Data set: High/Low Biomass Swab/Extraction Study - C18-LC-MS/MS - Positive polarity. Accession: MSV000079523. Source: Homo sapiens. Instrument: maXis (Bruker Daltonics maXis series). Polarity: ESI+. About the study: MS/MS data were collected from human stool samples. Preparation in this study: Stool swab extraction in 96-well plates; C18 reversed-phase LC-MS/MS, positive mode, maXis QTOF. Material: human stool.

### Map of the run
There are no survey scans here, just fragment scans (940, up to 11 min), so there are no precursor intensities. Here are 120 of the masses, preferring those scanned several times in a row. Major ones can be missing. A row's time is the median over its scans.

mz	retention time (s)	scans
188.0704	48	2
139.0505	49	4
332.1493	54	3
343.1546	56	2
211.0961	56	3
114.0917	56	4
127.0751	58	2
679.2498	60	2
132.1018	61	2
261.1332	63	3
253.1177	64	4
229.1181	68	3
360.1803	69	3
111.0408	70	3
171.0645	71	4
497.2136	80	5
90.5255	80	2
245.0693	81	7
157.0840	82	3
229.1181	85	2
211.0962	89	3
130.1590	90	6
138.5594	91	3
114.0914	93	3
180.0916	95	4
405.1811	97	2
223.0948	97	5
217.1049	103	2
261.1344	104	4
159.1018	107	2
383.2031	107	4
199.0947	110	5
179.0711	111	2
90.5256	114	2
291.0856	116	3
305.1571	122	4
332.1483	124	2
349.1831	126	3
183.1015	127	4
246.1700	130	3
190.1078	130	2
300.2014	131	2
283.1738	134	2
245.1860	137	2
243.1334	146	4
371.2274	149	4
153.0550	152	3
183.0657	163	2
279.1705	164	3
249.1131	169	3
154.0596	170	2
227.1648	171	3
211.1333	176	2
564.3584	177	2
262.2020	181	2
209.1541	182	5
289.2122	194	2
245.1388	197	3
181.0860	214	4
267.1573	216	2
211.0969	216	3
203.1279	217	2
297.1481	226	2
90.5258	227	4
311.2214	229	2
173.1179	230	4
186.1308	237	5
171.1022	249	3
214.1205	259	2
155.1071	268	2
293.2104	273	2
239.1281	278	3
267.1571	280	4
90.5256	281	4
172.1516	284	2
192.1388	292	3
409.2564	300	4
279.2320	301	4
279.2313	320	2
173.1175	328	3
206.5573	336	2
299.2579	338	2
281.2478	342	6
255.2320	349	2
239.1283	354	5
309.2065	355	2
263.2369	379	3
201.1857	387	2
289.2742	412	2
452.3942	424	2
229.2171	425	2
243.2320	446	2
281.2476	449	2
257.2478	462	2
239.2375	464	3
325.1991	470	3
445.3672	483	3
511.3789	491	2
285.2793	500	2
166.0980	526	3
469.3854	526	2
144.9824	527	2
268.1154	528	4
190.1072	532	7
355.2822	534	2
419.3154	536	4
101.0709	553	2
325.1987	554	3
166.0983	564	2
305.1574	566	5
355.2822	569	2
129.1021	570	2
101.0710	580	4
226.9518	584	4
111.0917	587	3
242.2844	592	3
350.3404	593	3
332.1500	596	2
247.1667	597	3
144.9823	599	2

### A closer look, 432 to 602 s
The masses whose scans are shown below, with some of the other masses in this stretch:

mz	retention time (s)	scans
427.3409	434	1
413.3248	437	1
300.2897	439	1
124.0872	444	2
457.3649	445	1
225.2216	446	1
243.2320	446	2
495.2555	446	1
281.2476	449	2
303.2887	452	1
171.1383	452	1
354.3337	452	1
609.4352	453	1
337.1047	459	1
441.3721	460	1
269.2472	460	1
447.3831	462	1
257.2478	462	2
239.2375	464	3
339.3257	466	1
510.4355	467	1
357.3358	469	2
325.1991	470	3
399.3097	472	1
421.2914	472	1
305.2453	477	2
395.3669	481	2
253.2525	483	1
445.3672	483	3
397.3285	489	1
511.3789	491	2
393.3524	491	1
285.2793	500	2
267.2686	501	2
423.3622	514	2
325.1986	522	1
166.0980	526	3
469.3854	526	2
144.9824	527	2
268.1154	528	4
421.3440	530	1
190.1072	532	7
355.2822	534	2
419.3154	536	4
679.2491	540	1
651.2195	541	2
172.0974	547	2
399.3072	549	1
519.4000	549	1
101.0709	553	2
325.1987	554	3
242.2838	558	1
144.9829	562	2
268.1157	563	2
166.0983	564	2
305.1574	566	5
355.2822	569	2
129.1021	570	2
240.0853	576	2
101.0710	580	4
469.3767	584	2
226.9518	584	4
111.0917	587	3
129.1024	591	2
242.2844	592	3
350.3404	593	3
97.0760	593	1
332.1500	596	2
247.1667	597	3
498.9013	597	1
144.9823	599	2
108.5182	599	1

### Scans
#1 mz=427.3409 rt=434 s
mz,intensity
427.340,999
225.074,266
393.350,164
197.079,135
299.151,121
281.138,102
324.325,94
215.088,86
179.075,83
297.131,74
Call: No formula scored well. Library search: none.

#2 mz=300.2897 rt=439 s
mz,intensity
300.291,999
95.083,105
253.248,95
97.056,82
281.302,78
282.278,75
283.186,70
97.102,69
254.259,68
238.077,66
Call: Ion formula probably C18H38NO2+.

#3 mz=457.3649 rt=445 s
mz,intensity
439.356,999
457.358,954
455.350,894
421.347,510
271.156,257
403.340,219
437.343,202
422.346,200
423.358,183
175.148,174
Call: Mass differences fit H2O to 439.356. No formula scored well. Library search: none.

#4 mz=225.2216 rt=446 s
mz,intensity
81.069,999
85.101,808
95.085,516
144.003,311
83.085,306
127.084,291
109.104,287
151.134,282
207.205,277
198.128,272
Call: Ion formula probably C15H29O+. Much of the strong signal is not assigned to this ion.

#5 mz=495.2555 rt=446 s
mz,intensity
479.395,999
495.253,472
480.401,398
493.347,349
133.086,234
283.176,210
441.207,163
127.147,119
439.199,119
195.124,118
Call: Fragments with one fitting formula: 127.147 C9H19+. No formula scored well. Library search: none.

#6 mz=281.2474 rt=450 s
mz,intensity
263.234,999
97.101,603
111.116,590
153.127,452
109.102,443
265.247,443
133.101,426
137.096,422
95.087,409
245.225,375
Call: Composition C18H33O2+; not identified further. Much of the strong signal is not assigned to this ion.

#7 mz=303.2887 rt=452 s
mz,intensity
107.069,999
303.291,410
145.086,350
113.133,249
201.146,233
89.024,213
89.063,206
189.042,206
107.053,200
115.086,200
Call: Ion formula probably C18H39O3+. This ion alone may not settle the call. Much of the strong signal is not assigned to this ion.

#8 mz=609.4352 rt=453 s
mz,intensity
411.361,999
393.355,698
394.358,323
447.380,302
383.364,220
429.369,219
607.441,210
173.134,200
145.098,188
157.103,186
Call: Ion formula probably C35H61O8+.

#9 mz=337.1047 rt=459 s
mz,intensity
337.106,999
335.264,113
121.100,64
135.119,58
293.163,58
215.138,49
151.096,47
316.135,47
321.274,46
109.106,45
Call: Ion formula probably C18H18NaO5+. This ion alone may not settle the call.

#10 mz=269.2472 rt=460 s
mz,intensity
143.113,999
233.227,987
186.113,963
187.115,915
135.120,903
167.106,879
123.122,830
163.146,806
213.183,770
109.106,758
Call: Ion formula probably C17H33O2+. Much of the strong signal is not assigned to this ion.

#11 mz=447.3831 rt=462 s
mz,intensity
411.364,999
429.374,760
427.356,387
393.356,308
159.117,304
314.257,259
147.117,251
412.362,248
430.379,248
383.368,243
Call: Composition C29H51O3+; not identified further.

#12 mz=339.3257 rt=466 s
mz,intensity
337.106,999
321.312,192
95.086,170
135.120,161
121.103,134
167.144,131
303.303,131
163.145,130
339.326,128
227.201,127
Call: Composition C22H43O2+; not identified further.

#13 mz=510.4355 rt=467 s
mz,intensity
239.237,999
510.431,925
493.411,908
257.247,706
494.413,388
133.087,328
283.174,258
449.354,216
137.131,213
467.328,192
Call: Mass differences fit NH3 to 493.411. No formula scored well. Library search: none.

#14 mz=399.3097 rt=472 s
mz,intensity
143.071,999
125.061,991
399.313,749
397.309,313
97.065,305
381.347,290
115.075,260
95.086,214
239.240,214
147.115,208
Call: Ion formula probably C23H43O5+. This scan alone may not settle the call. Much of the strong signal is not assigned to this ion.

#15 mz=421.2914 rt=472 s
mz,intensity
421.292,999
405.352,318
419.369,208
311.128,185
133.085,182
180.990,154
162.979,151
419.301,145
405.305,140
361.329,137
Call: Ion formula probably C23H42NaO5+. This ion alone may not settle the call.

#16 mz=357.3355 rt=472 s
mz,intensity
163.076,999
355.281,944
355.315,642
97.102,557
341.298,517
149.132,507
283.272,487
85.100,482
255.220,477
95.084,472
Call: Composition C22H45O3+; not identified further. This scan alone may not settle the call. Much of the strong signal is not assigned to this ion.

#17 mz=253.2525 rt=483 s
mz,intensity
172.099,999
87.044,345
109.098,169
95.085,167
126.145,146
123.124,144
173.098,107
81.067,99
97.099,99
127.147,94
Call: Ion formula probably C17H33O+. This scan alone may not settle the call. Much of the strong signal is not assigned to this ion.

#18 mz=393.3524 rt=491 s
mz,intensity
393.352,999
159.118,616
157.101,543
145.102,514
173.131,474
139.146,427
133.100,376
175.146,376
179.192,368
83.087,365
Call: Ion formula probably C29H45+. Much of the strong signal is not assigned to this ion.

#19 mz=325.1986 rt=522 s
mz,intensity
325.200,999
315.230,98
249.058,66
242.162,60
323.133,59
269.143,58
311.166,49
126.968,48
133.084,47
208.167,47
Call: No formula scored well. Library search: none.

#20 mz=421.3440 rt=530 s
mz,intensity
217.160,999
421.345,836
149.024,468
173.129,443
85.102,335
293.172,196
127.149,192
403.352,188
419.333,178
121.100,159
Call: Fragments with one fitting formula: 127.149 C9H19+, 85.102 C6H13+. No formula scored well. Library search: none.

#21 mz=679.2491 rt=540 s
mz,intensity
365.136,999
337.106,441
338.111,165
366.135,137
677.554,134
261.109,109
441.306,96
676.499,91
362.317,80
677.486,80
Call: Ion formula probably C35H35N8O5S+.
Structure candidates for C35H34N8O5S [M+H]+, most likely first:
  [C-]#[N+]C(=Cc1cc2c(s1)-c1ccc(N(C)CCOC(=O)NCc3ccc(COc4nc(N)nc5nc[nH]c45)cc3)cc1C2(C)C)C(=O)OC: 0.20
  COC(=O)C(C#N)=Cc1cc2c(s1)-c1ccc(N(C)CCOC(=O)NCc3ccc(COc4nc(N)nc5nc[nH]c45)cc3)cc1C2(C)C: 0.09
  not listed: 0.71

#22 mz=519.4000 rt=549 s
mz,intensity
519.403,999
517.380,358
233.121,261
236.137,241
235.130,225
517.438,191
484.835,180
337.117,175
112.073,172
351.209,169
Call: Ranked ion formulas (unconfirmed): C27H55N2O7+ 0.17. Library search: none.

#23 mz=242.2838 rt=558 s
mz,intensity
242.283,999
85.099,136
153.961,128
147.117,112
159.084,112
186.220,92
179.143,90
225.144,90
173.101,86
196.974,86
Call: Ion formula probably C16H36N+. This scan alone may not settle the call.

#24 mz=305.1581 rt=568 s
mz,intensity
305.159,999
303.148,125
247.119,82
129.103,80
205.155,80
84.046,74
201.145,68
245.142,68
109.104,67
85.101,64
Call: Fragments with one fitting formula: 85.101 C6H13+, 84.046 C4H6NO+. No formula scored well. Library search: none.

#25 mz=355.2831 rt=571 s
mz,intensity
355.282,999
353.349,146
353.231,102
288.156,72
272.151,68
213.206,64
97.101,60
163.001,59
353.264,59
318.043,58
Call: Fragments with one fitting formula: 97.101 C7H13+. No formula scored well. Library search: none.

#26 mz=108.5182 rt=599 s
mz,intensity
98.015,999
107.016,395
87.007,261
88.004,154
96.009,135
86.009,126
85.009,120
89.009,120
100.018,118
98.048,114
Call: No formula scored well. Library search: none.

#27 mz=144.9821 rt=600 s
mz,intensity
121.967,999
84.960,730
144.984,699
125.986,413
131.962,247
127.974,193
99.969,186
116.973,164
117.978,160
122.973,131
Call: Reads as inorganic or metal-containing ion. This scan alone may not settle the call.

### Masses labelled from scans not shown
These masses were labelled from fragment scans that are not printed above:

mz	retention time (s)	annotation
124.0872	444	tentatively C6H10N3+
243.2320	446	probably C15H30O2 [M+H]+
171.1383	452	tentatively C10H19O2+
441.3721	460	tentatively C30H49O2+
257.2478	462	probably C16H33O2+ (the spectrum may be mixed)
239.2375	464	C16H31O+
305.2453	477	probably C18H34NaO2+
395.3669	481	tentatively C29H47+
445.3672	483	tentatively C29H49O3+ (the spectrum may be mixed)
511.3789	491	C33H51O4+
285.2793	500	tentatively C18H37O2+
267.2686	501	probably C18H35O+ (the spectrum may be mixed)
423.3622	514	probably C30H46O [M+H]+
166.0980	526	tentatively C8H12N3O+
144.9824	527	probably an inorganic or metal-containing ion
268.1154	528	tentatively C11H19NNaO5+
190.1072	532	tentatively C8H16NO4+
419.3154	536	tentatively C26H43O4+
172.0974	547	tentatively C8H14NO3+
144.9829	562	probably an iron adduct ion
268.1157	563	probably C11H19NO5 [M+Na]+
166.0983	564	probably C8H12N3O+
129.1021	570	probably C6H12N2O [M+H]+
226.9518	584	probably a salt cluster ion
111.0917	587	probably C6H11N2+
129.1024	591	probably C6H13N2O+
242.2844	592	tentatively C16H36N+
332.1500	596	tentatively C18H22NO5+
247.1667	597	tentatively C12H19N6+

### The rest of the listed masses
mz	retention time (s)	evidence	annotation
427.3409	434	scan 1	unknown
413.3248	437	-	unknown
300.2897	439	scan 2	tentatively C18H38NO2+
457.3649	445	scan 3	unknown
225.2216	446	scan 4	tentatively C15H29O+ (the spectrum may be mixed)
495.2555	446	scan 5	unknown
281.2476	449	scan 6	probably C18H33O2+ (the spectrum may be mixed)
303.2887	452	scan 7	tentatively C18H39O3+ (the spectrum may be mixed)
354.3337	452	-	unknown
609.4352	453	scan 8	tentatively C35H61O8+
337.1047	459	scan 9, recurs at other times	tentatively C18H18NaO5+ (perhaps background, or a peak's tail)
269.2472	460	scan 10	tentatively C17H33O2+ (the spectrum may be mixed)
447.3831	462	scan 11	probably C29H51O3+
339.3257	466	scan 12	probably C22H43O2+
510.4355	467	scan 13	unknown
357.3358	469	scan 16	probably C22H45O3+ (the spectrum may be mixed)
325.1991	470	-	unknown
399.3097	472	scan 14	tentatively C23H43O5+ (the spectrum may be mixed)
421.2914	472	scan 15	tentatively C23H42NaO5+
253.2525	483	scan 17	tentatively C17H33O+ (the spectrum may be mixed)
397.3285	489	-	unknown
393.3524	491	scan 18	tentatively C29H45+ (the spectrum may be mixed)
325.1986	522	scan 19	unknown
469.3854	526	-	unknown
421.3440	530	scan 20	unknown
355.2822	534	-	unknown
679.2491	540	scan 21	tentatively C35H35N8O5S+
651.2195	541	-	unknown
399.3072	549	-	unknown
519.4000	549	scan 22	unknown
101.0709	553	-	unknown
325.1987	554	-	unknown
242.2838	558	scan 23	tentatively C16H36N+
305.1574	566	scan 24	unknown
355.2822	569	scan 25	unknown
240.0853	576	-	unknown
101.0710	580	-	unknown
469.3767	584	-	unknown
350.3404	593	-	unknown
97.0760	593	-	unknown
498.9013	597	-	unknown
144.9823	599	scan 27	probably an inorganic or metal-containing ion
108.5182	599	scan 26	unknown